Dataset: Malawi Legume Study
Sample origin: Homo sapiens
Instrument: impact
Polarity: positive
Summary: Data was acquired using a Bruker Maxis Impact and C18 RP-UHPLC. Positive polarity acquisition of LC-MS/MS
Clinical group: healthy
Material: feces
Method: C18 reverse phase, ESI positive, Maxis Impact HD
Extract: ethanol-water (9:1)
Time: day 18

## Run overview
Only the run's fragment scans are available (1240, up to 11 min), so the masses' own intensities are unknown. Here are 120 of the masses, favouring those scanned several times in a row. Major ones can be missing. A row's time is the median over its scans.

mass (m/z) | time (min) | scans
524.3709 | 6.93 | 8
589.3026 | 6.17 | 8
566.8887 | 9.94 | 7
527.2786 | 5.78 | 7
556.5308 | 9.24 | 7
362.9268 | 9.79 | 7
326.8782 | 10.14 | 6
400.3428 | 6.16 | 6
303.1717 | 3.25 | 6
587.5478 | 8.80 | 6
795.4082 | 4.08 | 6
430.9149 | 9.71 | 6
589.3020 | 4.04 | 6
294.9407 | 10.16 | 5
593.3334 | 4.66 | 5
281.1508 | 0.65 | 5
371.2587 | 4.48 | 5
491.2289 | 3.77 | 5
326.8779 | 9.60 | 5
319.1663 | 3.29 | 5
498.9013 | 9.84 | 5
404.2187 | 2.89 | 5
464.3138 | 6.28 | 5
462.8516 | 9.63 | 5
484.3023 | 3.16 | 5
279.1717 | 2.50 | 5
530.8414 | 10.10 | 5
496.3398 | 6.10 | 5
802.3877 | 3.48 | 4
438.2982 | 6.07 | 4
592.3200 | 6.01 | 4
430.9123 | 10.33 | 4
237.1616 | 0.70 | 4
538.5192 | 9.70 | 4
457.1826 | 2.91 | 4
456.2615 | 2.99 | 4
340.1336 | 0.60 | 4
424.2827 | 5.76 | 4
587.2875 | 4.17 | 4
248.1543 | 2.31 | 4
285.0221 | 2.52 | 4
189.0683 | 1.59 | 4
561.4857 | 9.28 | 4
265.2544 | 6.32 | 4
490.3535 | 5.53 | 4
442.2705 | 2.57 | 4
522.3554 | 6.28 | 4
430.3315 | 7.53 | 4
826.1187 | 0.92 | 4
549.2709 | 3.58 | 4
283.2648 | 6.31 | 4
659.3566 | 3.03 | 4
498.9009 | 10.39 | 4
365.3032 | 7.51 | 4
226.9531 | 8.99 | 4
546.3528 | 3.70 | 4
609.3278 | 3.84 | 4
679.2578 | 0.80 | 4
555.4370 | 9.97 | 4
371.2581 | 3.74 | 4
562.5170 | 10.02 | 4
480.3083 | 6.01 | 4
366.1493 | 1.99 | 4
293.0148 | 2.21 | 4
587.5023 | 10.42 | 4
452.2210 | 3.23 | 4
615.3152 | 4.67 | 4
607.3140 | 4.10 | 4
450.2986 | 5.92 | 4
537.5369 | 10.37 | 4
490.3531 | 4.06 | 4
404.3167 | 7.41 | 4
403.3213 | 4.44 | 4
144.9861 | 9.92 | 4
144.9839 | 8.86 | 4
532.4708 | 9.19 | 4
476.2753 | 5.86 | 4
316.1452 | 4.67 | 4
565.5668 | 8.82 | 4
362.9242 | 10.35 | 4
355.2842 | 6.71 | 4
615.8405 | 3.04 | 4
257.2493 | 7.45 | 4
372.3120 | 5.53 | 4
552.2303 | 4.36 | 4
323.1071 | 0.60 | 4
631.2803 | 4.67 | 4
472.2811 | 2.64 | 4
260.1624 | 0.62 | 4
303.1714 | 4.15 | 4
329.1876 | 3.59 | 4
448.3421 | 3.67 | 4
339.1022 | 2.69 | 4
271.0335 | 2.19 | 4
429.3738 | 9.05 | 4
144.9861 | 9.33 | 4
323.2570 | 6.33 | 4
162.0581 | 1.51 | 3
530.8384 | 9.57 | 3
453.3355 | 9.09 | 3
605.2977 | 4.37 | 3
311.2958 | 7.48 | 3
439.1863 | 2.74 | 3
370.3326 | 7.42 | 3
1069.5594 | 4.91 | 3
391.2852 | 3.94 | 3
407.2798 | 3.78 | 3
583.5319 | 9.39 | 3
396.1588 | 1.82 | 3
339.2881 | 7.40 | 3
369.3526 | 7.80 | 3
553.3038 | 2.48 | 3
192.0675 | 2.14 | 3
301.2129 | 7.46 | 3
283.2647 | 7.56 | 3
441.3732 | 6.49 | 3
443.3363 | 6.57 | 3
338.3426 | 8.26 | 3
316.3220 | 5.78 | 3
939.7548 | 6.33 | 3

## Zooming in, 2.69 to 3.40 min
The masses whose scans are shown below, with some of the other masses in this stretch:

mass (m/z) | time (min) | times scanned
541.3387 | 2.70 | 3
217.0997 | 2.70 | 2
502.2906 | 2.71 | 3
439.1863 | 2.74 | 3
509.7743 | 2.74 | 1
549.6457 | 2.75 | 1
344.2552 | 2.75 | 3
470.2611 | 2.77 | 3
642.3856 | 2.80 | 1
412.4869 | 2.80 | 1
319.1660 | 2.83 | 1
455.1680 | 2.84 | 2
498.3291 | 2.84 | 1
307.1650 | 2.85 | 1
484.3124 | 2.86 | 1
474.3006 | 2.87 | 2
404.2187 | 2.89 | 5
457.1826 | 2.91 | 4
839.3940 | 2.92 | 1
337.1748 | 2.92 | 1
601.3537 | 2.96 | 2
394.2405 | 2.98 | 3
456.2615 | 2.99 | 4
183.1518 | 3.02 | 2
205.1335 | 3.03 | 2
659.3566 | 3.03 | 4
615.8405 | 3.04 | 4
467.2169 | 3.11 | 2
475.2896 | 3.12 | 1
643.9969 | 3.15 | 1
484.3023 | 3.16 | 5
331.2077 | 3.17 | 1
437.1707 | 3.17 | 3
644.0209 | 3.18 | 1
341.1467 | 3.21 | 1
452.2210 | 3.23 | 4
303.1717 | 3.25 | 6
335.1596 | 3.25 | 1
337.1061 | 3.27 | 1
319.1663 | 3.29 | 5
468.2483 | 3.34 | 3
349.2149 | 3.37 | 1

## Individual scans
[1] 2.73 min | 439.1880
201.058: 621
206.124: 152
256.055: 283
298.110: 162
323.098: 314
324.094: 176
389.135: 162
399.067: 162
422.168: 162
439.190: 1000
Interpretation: Ion formula probably C24H27N2O6+. This scan alone may not settle the call.

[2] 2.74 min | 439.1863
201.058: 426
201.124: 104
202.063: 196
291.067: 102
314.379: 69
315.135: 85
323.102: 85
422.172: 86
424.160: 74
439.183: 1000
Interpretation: Ion formula probably C24H27N2O6+. This scan alone may not settle the call.
Peak formulas, by exact mass:
201.124 C9H17N2O3+
291.067 C18H11O4+
315.135 C17H19N2O4+
323.102 C18H15N2O4+
439.183 precursor

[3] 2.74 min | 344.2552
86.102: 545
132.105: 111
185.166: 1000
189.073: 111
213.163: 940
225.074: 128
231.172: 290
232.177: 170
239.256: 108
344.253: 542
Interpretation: Likely formula C17H33N3O4 ([M+H]+, ion C17H34N3O4+). This scan alone may not settle the call.
Candidates for C17H33N3O4 [M+H]+, with the chance of each:
0.06 Ile-Val-Leu, CCC(C)C(N)C(=O)NC(C(=O)NC(CC(C)C)C(=O)O)C(C)C
0.04 CCC(C)C(N)C(=O)N1CCCC1C(O)NC(C(=O)O)C(C)CC
0.03 Leu-Val-Leu, CC(C)CC(N)C(=O)NC(C(=O)NC(CC(C)C)C(=O)O)C(C)C
0.03 Val-Ile-Leu, CCC(C)C(NC(=O)C(N)C(C)C)C(=O)NC(CC(C)C)C(=O)O
0.03 Leu-Val-Ile, CCC(C)C(NC(=O)C(NC(=O)C(N)CC(C)C)C(C)C)C(=O)O
0.81 other
Peak formulas, by exact mass:
185.166 C10H21N2O+
213.163 C16H21+
231.172 C11H23N2O3+
344.253 precursor

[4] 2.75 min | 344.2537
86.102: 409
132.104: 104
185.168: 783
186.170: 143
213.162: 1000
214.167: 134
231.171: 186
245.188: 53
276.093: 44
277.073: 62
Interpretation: Ion formula probably C17H34N3O4+. This scan alone may not settle the call.

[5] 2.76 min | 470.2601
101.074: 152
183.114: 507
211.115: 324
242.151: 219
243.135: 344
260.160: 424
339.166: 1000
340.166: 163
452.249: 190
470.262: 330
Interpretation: Ion formula probably C21H36N5O7+.
Peak formulas, by exact mass:
183.114 C9H15N2O2+
242.151 C11H20N3O3+
243.135 C11H19N2O4+
260.160 C11H22N3O4+
339.166 C15H23N4O5+
340.166 C19H22N3O3+
452.249 C21H34N5O6+
470.262 precursor

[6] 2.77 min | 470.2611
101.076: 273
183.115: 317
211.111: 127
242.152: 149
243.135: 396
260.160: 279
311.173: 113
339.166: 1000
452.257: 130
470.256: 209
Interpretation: Likely formula C21H35N5O7 ([M+H]+, ion C21H36N5O7+). Class: Polypeptides.
Candidates for C21H35N5O7 [M+H]+, with the chance of each:
0.12 CC(C)CC(NC(=O)C(CCC(N)=O)NC(=O)C(NC(=O)C1CCC(=O)N1)C(C)C)C(=O)O (in silico)
0.07 CCC(C)C(NC(=O)C(CCC(N)=O)NC(=O)C(NC(=O)C1CCC(=O)N1)C(C)C)C(=O)O (in silico)
0.81 other
Peak formulas, by exact mass:
211.111 C15H15O+
243.135 C11H19N2O4+
260.160 C11H22N3O4+
311.173 C14H23N4O4+
339.166 C15H23N4O5+
470.256 precursor

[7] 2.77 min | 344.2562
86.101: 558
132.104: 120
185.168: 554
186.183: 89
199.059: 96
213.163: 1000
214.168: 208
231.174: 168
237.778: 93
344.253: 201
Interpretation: Ion formula probably C22H34NO2+. This scan alone may not settle the call. Much of the strong signal is not assigned to this ion.

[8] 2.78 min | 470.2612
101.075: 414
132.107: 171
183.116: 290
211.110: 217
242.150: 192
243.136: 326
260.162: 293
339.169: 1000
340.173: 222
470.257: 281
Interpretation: Likely formula C26H35N3O5 ([M+H]+, ion C26H36N3O5+). This scan alone may not settle the call.
Candidates for C26H35N3O5 [M+H]+, with the chance of each:
0.11 COc1cc(C=CC(=O)NCCCCNCCCNC(=O)CCc2ccc(O)cc2)ccc1O (in silico)
0.06 COc1cc(C=CC(=O)NCCCNCCCCNC(=O)CCc2ccc(O)cc2)ccc1O (in silico)
0.83 other
Peak formulas, by exact mass:
183.116 C14H15+
242.150 C11H20N3O3+
339.169 C20H23N2O3+

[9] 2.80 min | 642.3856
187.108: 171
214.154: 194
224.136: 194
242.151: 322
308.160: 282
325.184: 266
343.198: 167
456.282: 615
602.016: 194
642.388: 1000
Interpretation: Likely formula C29H51N7O9 ([M+H]+, ion C29H52N7O9+). This scan alone may not settle the call.
Peak formulas, by exact mass:
187.108 C8H15N2O3+
214.154 C10H20N3O2+
224.136 C6H18N5O4+
242.151 C11H20N3O3+
456.282 C21H38N5O6+
642.388 precursor

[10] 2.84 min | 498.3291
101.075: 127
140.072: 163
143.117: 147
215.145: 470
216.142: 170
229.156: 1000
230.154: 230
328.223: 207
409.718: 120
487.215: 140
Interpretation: Ion formula probably C24H44N5O6+.
Peak formulas, by exact mass:
140.072 C7H10NO2+
143.117 C7H15N2O+
229.156 C11H21N2O3+
230.154 C15H20NO+
328.223 C16H30N3O4+

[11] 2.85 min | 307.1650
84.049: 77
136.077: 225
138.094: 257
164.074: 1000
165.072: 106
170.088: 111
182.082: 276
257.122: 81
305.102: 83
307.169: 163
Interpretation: Ion formula probably C16H23N2O4+. Much of the strong signal is not assigned to this ion.

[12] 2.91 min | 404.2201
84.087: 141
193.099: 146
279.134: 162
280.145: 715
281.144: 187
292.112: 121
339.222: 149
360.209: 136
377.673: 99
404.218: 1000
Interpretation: Unassigned.

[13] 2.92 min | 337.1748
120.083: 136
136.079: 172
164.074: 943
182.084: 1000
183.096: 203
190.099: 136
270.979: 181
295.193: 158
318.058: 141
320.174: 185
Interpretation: Ion formula probably C17H25N2O5+. This scan alone may not settle the call.

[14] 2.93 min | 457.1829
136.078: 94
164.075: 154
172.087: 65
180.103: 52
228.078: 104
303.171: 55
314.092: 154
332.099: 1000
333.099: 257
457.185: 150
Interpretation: Formula candidates: C21H33N2O5S2+, score 0.09.

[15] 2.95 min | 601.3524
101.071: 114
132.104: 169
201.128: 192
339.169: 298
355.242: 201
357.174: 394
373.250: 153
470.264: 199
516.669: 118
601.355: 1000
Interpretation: Ion formula probably C27H49N6O9+. This scan alone may not settle the call.
Peak formulas, by exact mass:
101.071 C4H9N2O+
201.128 C14H17O+
339.169 C15H23N4O5+
355.242 C15H35N2O7+
357.174 C10H25N6O8+
373.250 C22H33N2O3+
601.355 precursor

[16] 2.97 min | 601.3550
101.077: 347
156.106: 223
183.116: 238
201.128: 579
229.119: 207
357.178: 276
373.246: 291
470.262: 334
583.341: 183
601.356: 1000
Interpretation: Ion formula probably C27H49N6O9+.
Candidates for C27H48N6O9 [M+H]+, with the chance of each:
0.08 CCC(C)C(NC(=O)C(CC(C)C)NC(=O)C(CCC(N)=O)NC(=O)C(N)CCCCNC(=O)CCC(=O)O)C(=O)O (in silico)
0.03 CCC(C)C(NC(=O)C(N)CC(=O)O)C(=O)NC(CCC(N)=O)C(=O)NC(CC(C)C)C(=O)NC(CC(C)C)C(=O)O (in silico)
0.89 other
Peak formulas, by exact mass:
183.116 C14H15+
201.128 C14H17O+
357.178 C15H25N4O6+
583.341 C27H47N6O8+
601.356 precursor

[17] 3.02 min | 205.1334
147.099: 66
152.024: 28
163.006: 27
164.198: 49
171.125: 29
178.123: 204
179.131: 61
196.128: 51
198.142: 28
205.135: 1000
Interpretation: Ion formula probably C12H17N2O+.

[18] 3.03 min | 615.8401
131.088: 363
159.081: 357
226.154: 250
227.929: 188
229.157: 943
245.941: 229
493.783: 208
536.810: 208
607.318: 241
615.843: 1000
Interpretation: Likely inorganic or metal-containing ion. This scan alone may not settle the call.

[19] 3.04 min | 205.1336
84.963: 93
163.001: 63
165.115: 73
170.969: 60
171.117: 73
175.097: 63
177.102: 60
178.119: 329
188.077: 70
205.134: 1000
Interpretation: Ion formula probably C12H17N2O+. This scan alone may not settle the call.

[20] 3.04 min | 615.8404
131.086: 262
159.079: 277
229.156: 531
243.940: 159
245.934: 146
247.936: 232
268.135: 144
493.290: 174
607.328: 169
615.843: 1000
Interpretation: Likely inorganic or metal-containing ion. This scan alone may not settle the call.

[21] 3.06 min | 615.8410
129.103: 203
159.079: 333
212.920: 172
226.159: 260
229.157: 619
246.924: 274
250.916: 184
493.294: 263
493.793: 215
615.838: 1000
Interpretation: Likely inorganic or metal-containing ion. This scan alone may not settle the call.

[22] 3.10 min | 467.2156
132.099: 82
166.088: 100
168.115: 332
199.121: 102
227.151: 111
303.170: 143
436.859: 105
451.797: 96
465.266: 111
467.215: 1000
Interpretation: Ion formula probably C24H32N2NaO6+. Another ion of the same compound would help confirm this.

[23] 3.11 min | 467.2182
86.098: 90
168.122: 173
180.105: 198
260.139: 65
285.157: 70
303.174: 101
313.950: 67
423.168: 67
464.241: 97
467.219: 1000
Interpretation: Ion formula probably C24H32N2NaO6+. Another ion of the same compound would help confirm this.

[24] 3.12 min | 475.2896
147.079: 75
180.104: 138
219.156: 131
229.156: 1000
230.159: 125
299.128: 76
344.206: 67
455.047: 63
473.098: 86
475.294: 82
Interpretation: Ion formula probably C25H39N4O5+. This scan alone may not settle the call.
Peak formulas, by exact mass:
229.156 C11H21N2O3+
299.128 C18H19O4+
475.294 precursor

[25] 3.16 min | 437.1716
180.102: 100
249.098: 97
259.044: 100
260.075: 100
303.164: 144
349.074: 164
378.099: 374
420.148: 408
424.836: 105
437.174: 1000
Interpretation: Ion formula probably C24H25N2O6+. This scan alone may not settle the call.

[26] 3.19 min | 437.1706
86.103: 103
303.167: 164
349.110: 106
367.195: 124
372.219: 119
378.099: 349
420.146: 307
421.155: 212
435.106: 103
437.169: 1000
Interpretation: Ion formula probably C24H25N2O6+. This scan alone may not settle the call.

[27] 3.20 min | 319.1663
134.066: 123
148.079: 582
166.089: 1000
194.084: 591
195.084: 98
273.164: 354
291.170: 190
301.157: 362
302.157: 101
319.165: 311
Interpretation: Ion formula C17H23N2O4+; adduct and structure open. This scan alone may not settle the call. Much of the strong signal is not assigned to this ion.

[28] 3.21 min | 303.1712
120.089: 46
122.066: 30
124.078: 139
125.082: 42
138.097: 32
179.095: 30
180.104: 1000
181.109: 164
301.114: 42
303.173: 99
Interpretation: Ion formula C17H23N2O3+; adduct and structure open. This scan alone may not settle the call. Much of the strong signal is not assigned to this ion.

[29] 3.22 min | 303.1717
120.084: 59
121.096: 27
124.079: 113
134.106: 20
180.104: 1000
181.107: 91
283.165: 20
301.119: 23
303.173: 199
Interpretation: Ion formula C17H23N2O3+; adduct and structure open. This scan alone may not settle the call. Much of the strong signal is not assigned to this ion.

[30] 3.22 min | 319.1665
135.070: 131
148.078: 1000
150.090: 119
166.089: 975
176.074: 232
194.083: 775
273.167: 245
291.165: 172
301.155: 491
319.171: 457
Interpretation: Ion formula C17H23N2O4+; adduct and structure open. This scan alone may not settle the call. Much of the strong signal is not assigned to this ion.

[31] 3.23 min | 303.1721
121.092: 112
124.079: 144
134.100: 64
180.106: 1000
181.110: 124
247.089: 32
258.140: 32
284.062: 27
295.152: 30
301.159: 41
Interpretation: Ion formula C17H23N2O3+; adduct and structure open. This scan alone may not settle the call. Much of the strong signal is not assigned to this ion.

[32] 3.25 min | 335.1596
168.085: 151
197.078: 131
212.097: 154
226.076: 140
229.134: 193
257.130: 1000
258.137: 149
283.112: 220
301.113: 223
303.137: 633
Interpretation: Ion formula probably C17H23N2O5+. This scan alone may not settle the call.

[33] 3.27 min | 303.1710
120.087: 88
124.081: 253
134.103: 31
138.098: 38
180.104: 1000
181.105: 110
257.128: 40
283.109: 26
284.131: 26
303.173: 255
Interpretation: Ion formula C17H23N2O3+; adduct and structure open. This scan alone may not settle the call. Much of the strong signal is not assigned to this ion.

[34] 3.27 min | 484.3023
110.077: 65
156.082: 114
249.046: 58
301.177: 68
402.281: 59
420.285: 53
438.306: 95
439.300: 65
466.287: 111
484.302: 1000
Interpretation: Neutral losses: CH2O2 + H2O to 420.285. By mass alone: 156.082 C11H10N+.

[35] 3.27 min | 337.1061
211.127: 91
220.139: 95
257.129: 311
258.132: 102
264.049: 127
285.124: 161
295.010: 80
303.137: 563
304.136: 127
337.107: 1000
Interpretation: Ion formula probably C18H18NaO5+. Another ion of the same compound would help confirm this.

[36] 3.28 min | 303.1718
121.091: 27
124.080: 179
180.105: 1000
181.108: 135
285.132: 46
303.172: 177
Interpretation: Ion formula probably C17H23N2O3+. This scan alone may not settle the call. Much of the strong signal is not assigned to this ion.

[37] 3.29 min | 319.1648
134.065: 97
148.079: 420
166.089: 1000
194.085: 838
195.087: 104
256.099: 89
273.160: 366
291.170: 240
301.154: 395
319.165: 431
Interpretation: Ion formula probably C17H23N2O4+. This scan alone may not settle the call. Much of the strong signal is not assigned to this ion.

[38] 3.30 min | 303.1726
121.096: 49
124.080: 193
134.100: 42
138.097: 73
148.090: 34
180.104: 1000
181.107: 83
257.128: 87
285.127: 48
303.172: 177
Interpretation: Ion formula probably C17H23N2O3+. This scan alone may not settle the call. Much of the strong signal is not assigned to this ion.

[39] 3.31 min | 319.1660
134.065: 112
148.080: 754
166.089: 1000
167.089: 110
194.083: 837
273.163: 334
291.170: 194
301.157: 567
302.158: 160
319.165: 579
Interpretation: Ion formula C17H23N2O4+; adduct and structure open. This scan alone may not settle the call.

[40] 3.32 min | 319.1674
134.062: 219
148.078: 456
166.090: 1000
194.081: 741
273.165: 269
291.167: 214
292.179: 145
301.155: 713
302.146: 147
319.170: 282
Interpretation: Ion formula C17H23N2O4+; adduct and structure open. This scan alone may not settle the call. Much of the strong signal is not assigned to this ion.

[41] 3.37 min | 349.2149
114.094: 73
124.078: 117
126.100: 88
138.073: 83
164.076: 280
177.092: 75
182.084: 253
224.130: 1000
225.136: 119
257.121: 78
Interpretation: Ion formula probably C19H29N2O4+. This scan alone may not settle the call.

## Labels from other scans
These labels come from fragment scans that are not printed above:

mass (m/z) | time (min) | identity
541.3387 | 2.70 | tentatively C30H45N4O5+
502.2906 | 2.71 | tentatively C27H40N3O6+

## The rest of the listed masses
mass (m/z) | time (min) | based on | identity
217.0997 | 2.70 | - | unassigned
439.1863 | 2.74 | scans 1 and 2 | tentatively C24H27N2O6+
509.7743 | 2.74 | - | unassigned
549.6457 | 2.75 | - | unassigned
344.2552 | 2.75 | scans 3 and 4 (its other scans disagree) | probably C17H33N3O4 [M+H]+
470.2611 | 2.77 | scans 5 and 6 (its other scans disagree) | probably C21H35N5O7 [M+H]+
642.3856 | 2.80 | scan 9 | probably C29H51N7O9 [M+H]+
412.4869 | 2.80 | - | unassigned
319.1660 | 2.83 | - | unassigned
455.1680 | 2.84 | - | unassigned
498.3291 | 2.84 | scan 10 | tentatively C24H44N5O6+
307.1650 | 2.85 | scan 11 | tentatively C16H23N2O4+ (the spectrum may be mixed)
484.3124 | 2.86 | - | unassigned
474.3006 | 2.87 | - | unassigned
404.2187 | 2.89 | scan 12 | unassigned
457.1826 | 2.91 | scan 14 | unassigned
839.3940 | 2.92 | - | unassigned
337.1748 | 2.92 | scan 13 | tentatively C17H25N2O5+
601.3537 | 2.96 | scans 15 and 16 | tentatively C27H49N6O9+
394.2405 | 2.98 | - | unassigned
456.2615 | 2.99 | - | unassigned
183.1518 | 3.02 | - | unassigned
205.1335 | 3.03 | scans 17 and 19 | tentatively C12H17N2O+
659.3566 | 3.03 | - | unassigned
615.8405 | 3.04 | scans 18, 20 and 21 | probably an inorganic or metal-containing ion
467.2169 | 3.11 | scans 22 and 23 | tentatively C24H32N2NaO6+
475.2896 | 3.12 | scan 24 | tentatively C25H39N4O5+
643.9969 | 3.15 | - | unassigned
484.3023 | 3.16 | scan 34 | unassigned
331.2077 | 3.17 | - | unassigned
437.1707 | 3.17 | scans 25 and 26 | tentatively C24H25N2O6+
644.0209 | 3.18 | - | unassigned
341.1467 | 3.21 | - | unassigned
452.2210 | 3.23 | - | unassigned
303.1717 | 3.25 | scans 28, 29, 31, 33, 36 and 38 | probably C17H23N2O3+ (the spectrum may be mixed)
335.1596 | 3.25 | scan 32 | tentatively C17H23N2O5+
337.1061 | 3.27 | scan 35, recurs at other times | tentatively C18H18NaO5+ (perhaps background, or a peak's tail)
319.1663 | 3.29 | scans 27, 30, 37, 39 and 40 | probably C17H23N2O4+ (the spectrum may be mixed)
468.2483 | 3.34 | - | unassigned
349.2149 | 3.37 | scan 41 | tentatively C19H29N2O4+